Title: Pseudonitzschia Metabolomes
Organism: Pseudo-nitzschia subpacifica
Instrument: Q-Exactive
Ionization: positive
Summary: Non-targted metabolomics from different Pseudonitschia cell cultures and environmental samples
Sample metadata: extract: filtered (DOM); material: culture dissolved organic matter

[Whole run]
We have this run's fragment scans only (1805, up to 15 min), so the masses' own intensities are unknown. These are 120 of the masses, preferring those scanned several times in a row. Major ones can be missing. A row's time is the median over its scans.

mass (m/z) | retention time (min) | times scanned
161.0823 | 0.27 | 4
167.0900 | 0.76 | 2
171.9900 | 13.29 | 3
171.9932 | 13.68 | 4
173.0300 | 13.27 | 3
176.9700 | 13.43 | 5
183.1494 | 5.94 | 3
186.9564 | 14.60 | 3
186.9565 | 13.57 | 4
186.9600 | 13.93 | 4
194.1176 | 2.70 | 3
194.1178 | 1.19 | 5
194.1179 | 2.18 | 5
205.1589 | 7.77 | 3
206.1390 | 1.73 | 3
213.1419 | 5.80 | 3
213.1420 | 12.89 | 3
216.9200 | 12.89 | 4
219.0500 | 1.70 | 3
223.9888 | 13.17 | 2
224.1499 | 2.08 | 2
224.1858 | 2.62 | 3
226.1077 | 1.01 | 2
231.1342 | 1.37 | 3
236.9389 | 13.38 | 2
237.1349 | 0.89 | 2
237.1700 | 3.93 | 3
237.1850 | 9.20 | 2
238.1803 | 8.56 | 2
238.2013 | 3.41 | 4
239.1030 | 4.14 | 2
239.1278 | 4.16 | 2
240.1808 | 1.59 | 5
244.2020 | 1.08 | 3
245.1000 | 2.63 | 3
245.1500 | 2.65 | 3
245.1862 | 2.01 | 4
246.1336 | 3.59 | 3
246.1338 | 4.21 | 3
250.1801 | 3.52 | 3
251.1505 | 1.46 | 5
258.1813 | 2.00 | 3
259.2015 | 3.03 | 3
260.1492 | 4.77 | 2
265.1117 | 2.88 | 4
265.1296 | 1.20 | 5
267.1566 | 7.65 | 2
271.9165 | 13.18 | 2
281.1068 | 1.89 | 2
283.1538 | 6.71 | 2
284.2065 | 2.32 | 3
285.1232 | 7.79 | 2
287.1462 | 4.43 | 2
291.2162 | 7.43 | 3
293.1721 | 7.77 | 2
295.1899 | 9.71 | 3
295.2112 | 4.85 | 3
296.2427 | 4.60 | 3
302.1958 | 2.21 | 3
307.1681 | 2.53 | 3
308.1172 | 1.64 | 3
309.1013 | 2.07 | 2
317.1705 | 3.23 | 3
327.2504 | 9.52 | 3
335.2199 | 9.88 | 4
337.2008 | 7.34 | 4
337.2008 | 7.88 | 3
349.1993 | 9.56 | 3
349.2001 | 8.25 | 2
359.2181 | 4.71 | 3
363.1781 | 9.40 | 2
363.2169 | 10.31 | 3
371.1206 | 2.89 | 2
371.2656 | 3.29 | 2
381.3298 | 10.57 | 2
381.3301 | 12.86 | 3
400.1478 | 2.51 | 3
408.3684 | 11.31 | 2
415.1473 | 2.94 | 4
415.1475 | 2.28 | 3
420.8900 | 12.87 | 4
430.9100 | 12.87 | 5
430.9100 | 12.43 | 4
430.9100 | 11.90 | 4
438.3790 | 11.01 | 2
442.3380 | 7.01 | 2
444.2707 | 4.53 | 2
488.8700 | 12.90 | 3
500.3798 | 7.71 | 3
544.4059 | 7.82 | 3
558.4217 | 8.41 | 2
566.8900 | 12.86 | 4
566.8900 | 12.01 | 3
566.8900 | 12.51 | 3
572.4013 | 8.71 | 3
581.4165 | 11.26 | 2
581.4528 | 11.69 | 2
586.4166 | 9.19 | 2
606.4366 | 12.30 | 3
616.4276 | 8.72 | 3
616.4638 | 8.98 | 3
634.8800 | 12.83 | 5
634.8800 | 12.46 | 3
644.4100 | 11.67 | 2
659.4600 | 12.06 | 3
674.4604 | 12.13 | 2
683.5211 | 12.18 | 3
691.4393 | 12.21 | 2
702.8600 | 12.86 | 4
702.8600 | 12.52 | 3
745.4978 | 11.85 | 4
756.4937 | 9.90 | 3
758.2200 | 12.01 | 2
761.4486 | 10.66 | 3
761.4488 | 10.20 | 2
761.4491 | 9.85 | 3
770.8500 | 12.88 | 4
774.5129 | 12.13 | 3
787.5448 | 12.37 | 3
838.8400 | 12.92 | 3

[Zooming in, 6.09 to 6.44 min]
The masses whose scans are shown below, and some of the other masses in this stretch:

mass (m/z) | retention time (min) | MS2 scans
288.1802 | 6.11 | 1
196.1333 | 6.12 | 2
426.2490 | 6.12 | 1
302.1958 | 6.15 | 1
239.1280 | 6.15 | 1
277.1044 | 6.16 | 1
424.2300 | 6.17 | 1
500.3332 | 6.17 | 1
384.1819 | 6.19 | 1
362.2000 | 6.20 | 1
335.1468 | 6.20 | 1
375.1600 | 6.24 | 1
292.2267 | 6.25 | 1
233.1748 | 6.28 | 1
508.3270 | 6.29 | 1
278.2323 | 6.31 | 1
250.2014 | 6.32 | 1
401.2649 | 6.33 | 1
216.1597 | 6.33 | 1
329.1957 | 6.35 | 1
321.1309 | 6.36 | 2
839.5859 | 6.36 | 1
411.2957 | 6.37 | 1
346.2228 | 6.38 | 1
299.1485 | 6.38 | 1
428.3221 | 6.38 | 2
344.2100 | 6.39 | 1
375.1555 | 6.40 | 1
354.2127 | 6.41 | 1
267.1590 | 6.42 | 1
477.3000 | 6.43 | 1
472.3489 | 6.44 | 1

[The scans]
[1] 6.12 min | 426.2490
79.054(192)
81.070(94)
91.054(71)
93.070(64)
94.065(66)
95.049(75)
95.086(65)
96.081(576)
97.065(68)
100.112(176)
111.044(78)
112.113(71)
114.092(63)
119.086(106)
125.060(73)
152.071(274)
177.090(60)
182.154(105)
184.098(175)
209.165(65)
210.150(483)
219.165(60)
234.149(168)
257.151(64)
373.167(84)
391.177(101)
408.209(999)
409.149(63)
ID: Tentative composition C22H36NO7+. This scan alone may not settle the call. (p = 0.89).
Peaks: 234.149: C14H20NO2+; 210.150: C12H20NO2+; 184.098: C9H14NO3+; 182.154: C11H20NO+; 177.090: C11H13O2+; 152.071: C8H10NO2+; 125.060: C7H9O2+; 119.086: C9H11+; 114.092: C6H12NO+; 112.113: C7H14N+; 111.044: C6H7O2+; 100.112: C6H14N+; 97.065: C6H9O+; 96.081: C6H10N+; 95.086: C7H11+; 95.049: C6H7O+; 94.065: C6H8N+; 93.070: C7H9+; 91.054: C7H7+; 81.070: C6H9+; 79.054: C6H7+

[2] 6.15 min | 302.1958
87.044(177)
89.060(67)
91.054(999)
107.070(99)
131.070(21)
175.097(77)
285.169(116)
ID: [M+NH4]+ of C15H24O5, probably 2-[2-[2-(2-phenylmethoxyethoxy)ethoxy]ethoxy]ethanol, OCCOCCOCCOCCOCc1ccccc1. (p = 0.74).
Peaks: 285.169: C15H25O5+; 175.097: C8H15O4+; 107.070: C4H11O3+; 91.054: C7H7+ benzyl/tropylium; 89.060: C4H9O2+; 87.044: C4H7O2+
Candidates for C15H24O5 [M+NH4]+, with the chance of each: 2-[2-[2-(2-phenylmethoxyethoxy)ethoxy]ethoxy]ethanol, OCCOCCOCCOCCOCc1ccccc1: 0.74; none of these: 0.26

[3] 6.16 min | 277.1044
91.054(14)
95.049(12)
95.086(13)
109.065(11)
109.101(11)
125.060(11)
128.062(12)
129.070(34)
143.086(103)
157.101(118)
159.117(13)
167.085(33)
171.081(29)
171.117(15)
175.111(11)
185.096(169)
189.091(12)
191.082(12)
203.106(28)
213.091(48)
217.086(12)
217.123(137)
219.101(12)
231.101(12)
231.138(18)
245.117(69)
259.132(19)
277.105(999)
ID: Tentative composition C13H18NaO5+. This scan alone may not settle the call. (p = 0.66).
Peaks: 277.105: precursor; 217.086: C13H13O3+; 203.106: C13H15O2+; 189.091: C12H13O2+; 185.096: C13H13O+; 175.111: C12H15O+; 171.081: C12H11O+; 159.117: C12H15+; 157.101: C12H13+; 143.086: C11H11+; 129.070: C10H9+; 125.060: C7H9O2+; 109.101: C8H13+; 109.065: C7H9O+; 95.086: C7H11+; 95.049: C6H7O+; 91.054: C7H7+

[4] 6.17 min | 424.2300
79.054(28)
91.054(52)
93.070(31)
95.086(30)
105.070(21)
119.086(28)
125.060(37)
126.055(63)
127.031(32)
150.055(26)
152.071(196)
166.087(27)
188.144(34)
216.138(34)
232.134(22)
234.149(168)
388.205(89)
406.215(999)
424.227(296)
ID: Low-mass fragments fit 152.071 C8H10NO2+, 126.055 C6H8NO2+, 91.054 C7H7+. Formula: undetermined. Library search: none.

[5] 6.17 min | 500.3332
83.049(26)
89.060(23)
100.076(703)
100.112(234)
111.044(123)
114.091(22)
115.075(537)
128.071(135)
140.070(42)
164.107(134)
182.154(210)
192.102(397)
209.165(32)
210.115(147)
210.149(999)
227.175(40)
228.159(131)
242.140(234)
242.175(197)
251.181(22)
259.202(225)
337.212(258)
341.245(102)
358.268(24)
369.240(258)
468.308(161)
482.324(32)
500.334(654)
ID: Likely formula C25H45N3O7 ([M+H]+, ion C25H46N3O7+). (p = 0.88).
Peaks: 500.334: precursor; 468.308: C24H42N3O6+; 369.240: C19H33N2O5+; 337.212: C18H29N2O4+; 259.202: C13H27N2O3+; 242.175: C13H24NO3+; 242.140: C12H20NO4+; 228.159: C12H22NO3+; 210.149: C12H20NO2+; 210.115: C14H14N2+•; 192.102: C11H14NO2+; 182.154: C11H20NO+; 164.107: C10H14NO+; 140.070: C7H10NO2+; 128.071: C6H10NO2+; 115.075: C6H11O2+; 111.044: C6H7O2+; 100.112: C6H14N+; 100.076: C5H10NO+

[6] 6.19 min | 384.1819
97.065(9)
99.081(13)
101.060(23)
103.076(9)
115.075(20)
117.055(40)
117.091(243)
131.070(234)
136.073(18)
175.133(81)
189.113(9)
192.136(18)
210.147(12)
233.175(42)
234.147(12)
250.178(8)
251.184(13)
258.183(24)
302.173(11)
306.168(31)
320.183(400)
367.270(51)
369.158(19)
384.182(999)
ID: Likely formula C17H31NO5S ([M+Na]+, ion C17H31NNaO5S+). (p = 0.87).
Peaks: 384.182: precursor; 320.183: C16H27NNaO4+; 306.168: C15H25NNaO4+; 258.183: C15H25NNaO+; 233.175: C12H25O4+; 192.136: C10H19NNaO+; 175.133: C9H19O3+; 136.073: C6H11NNaO+; 131.070: C6H11O3+; 117.091: C6H13O2+; 117.055: C5H9O3+; 115.075: C6H11O2+; 101.060: C5H9O2+

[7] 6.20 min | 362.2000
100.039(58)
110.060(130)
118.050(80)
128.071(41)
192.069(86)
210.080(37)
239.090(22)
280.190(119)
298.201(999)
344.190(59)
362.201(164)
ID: Elutes with scan 6, and together they fit one molecule, C17H31NO5S, as [M+Na]+ there and [M+H]+ here. That would make the ion C17H32NO5S+.
Peaks: 362.201: precursor; 344.190: C17H30NO4S+; 298.201: C16H28NO4+; 280.190: C16H26NO3+; 192.069: C7H14NO3S+; 128.071: C6H10NO2+; 118.050: C4H8NO3+; 110.060: C6H8NO+; 100.039: C4H6NO2+

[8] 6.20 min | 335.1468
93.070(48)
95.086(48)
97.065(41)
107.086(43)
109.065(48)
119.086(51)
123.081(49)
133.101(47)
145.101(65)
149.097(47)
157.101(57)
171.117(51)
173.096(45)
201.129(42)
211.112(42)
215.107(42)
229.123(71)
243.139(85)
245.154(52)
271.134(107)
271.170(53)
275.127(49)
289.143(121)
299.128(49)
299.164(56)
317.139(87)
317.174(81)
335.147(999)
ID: Ion formula C16H24NaO6+; adduct and structure open. This ion alone may not settle the call. (p = 0.92).
Peaks: 335.147: precursor; 275.127: C16H19O4+; 243.139: C16H19O2+; 229.123: C15H17O2+; 215.107: C14H15O2+; 211.112: C15H15O+; 201.129: C14H17O+; 173.096: C12H13O+; 171.117: C13H15+; 157.101: C12H13+; 149.097: C10H13O+; 145.101: C11H13+; 133.101: C10H13+; 123.081: C8H11O+; 119.086: C9H11+; 109.065: C7H9O+; 107.086: C8H11+; 97.065: C6H9O+; 95.086: C7H11+; 93.070: C7H9+

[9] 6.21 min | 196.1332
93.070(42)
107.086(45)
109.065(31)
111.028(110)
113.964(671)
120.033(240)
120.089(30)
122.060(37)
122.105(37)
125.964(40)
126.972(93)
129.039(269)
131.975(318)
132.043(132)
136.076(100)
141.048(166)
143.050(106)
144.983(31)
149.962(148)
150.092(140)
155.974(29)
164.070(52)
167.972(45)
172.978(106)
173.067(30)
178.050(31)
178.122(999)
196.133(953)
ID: Tentative composition C11H18NO2+.

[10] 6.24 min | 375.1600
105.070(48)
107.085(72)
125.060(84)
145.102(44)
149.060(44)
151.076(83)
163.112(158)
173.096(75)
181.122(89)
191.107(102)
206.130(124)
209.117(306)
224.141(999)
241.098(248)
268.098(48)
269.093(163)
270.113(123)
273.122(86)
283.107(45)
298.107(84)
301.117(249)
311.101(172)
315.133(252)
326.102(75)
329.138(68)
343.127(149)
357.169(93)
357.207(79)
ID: Low-mass fragments fit 163.112 C11H15O+, 125.060 C7H9O2+, 107.085 C8H11+. Formula: undetermined. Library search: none.

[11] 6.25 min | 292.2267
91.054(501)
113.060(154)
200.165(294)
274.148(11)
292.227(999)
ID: Tentative composition C18H30NO2+. (p = 0.60).
Peaks: 292.227: precursor; 200.165: C11H22NO2+; 113.060: C6H9O2+; 91.054: C7H7+

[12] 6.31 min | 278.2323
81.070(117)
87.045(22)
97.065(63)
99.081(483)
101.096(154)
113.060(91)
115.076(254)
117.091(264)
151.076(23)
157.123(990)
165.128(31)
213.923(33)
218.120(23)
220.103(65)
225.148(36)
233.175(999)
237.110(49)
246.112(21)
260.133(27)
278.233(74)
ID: Neutral losses: C2H7N to 233.175. Low-mass fragments fit 117.091 C6H13O2+, 101.096 C6H13O+. Candidate ion formulas, none certain: C14H32NO4+, score 0.24. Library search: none.

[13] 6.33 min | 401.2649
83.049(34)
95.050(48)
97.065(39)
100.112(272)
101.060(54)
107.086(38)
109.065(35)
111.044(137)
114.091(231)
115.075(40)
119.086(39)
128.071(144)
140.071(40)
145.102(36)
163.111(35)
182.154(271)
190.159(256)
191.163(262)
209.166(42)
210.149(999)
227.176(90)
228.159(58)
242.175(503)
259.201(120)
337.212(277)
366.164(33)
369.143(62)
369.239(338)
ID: Likely formula C20H36N2O6 ([M+H]+, ion C20H37N2O6+). (p = 0.96).
Peaks: 369.239: C19H33N2O5+; 337.212: C18H29N2O4+; 259.201: C13H27N2O3+; 242.175: C13H24NO3+; 228.159: C12H22NO3+; 227.176: C12H23N2O2+; 210.149: C12H20NO2+; 209.166: C12H21N2O+; 190.159: C13H20N+; 182.154: C11H20NO+; 140.071: C7H10NO2+; 128.071: C6H10NO2+; 114.091: C6H12NO+; 111.044: C6H7O2+; 101.060: C5H9O2+; 100.112: C6H14N+; 95.050: C6H7O+
Candidates for C20H36N2O6 [M+H]+, with the chance of each: COC(=O)CCCCC(=O)NCCCCCCNC(=O)CCCCC(=O)OC: 0.24; O=C(O)CCCCCC(=O)NCCCCCCNC(=O)CCCCCC(=O)O: 0.03; none of these: 0.73

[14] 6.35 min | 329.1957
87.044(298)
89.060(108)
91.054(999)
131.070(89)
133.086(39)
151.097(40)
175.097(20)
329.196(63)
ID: [M+H]+ of C17H28O6; best candidate, uncertain: OCCOCCOCCOCCOCCOCc1ccccc1. (p = 0.62).
Peaks: 329.196: precursor; 131.070: C6H11O3+; 91.054: C7H7+; 89.060: C4H9O2+; 87.044: C4H7O2+
Candidates for C17H28O6 [M+H]+, with the chance of each: OCCOCCOCCOCCOCCOCc1ccccc1: 0.62; none of these: 0.38

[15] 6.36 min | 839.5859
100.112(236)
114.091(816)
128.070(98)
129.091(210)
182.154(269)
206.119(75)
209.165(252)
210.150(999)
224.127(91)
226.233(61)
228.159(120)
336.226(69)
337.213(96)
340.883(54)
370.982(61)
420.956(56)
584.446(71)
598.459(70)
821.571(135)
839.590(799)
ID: Low-mass fragments fit 129.091 C7H13O2+, 128.070 C6H10NO2+, 114.091 C6H12NO+, 100.112 C6H14N+. Formula: undetermined. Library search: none.

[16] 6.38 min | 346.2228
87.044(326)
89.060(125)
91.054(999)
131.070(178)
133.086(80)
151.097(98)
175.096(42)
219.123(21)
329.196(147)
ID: Elutes with scan 14, and the two masses fit one molecule, C17H28O6, as [M+H]+ there and [M+NH4]+ here. [M+NH4]+ of C17H28O6; best candidate, uncertain: OCCOCCOCCOCCOCCOCc1ccccc1. (p = 0.68).
Peaks: 329.196: C17H29O6+; 175.096: C8H15O4+; 151.097: C6H15O4+; 133.086: C6H13O3+; 131.070: C6H11O3+; 91.054: C7H7+; 89.060: C4H9O2+; 87.044: C4H7O2+
Candidates for C17H28O6 [M+NH4]+, with the chance of each: OCCOCCOCCOCCOCCOCc1ccccc1: 0.68; none of these: 0.32

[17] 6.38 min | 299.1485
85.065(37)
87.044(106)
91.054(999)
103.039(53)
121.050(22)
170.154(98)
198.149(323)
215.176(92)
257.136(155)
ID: Tentative composition C15H23O6+. This ion alone may not settle the call. (p = 0.68).
Peaks: 103.039: C4H7O3+; 91.054: C7H7+; 87.044: C4H7O2+

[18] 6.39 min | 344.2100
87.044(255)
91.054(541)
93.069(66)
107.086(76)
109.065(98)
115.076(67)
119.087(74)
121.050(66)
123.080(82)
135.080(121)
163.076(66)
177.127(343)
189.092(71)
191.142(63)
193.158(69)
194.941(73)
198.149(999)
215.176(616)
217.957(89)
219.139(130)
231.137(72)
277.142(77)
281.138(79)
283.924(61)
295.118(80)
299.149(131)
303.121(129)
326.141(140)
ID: Low-mass fragments fit 135.080 C9H11O+, 123.080 C8H11O+, 121.050 C4H9O4+, 115.076 C6H11O2+, 109.065 C7H9O+, 107.086 C8H11+, 91.054 C7H7+, 87.044 C4H7O2+. Possible markers: 91.054 (benzyl or tropylium). Formula: undetermined. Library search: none.

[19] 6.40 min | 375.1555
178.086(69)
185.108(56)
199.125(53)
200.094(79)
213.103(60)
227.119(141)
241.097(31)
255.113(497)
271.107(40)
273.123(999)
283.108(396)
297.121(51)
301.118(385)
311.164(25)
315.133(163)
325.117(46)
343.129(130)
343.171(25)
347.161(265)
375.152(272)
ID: Likely formula C19H22N2O6 ([M+H]+, ion C19H23N2O6+). (p = 0.89).
Peaks: 375.152: precursor; 347.161: C18H23N2O5+; 343.129: C18H19N2O5+; 301.118: C16H17N2O4+; 283.108: C16H15N2O3+; 273.123: C15H17N2O3+; 271.107: C15H15N2O3+; 255.113: C15H15N2O2+; 227.119: C14H15N2O+; 213.103: C13H13N2O+; 185.108: C12H13N2+; 178.086: C10H12NO2+

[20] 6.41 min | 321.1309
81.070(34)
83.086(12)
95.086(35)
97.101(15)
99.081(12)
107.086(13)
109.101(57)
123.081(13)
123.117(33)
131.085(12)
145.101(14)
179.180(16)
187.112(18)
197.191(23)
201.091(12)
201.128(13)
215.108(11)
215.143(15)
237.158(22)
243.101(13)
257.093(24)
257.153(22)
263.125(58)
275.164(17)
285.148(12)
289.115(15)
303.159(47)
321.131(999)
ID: Likely formula C15H22O6 ([M+Na]+, ion C15H22NaO6+). (p = 0.77).
Peaks: 321.131: precursor; 263.125: C13H20NaO4+; 243.101: C15H15O3+; 215.108: C14H15O2+; 201.128: C14H17O+; 201.091: C13H13O2+; 187.112: C13H15O+; 145.101: C11H13+; 131.085: C10H11+; 123.117: C9H15+; 123.081: C8H11O+; 109.101: C8H13+; 107.086: C8H11+; 99.081: C6H11O+; 97.101: C7H13+; 95.086: C7H11+; 83.086: C6H11+; 81.070: C6H9+

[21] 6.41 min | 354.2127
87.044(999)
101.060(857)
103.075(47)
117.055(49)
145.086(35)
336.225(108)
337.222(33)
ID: Tentative composition C15H32NO8+. This spectrum alone may not be enough to confirm it. (p = 0.57).
Peaks: 117.055: C5H9O3+; 103.075: C5H11O2+; 101.060: C5H9O2+; 87.044: C4H7O2+

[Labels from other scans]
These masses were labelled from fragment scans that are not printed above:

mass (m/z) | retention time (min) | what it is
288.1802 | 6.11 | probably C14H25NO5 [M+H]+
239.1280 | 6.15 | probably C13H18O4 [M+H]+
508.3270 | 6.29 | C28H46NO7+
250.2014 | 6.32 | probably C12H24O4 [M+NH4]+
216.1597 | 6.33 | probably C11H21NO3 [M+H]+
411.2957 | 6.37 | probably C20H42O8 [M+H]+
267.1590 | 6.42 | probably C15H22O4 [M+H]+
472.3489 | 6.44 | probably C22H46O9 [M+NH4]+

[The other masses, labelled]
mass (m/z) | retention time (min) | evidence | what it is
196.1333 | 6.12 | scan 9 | tentatively C11H18NO2+
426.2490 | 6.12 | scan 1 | tentatively C22H36NO7+
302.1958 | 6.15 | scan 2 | likely 2-[2-[2-(2-phenylmethoxyethoxy)ethoxy]ethoxy]ethanol, C15H24O5 [M+NH4]+, usually a lab contaminant
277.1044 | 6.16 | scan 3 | tentatively C13H18NaO5+
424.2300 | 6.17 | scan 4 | no label
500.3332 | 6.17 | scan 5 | probably C25H45N3O7 [M+H]+
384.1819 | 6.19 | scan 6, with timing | probably [M+Na]+ of the molecule that gives 362.2000 (C17H31NO5S)
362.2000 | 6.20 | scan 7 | probably C17H31NO5S [M+H]+
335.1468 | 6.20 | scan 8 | probably C16H24NaO6+
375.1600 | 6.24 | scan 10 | no label
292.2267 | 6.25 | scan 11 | tentatively C18H30NO2+
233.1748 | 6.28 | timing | probably [M+H]+ of the molecule that gives 250.2014 (C12H24O4)
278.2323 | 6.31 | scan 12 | no label
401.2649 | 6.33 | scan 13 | probably C20H36N2O6 [M+H]+
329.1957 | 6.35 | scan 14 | tentatively OCCOCCOCCOCCOCCOCc1ccccc1, C17H28O6 [M+H]+, usually a lab contaminant
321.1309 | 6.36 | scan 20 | probably C15H22O6 [M+Na]+
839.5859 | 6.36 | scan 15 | no label
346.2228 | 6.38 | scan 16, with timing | probably [M+NH4]+ of the molecule that gives 329.1957 (tentatively OCCOCCOCCOCCOCCOCc1ccccc1), usually a lab contaminant
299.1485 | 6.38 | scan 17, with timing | probably [M+H]+ of the molecule that gives 321.1309 (C15H22O6)
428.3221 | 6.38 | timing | probably [M+NH4]+ of the molecule that gives 411.2957 (C20H42O8)
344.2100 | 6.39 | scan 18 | no label
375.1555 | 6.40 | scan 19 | probably C19H22N2O6 [M+H]+
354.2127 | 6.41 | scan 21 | tentatively C15H32NO8+
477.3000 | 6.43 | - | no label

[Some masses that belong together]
- At 6.20 min, 2 masses probably come from one molecule, C17H31NO5S: 362.2000 [M+H]+ and 384.1819 [M+Na]+.
- At 6.32 min, 2 masses probably come from one molecule, C12H24O4: 250.2014 [M+NH4]+ and 233.1748 [M+H]+.
- At 6.35 min, 2 masses probably come from one molecule, tentatively OCCOCCOCCOCCOCCOCc1ccccc1 (C17H28O6), usually a lab contaminant: 329.1957 [M+H]+ and 346.2228 [M+NH4]+.
- At 6.36 min, 2 masses probably come from one molecule, C15H22O6: 321.1309 [M+Na]+ and 299.1485 [M+H]+.
- At 6.37 min, 2 masses probably come from one molecule, C20H42O8: 411.2957 [M+H]+ and 428.3221 [M+NH4]+.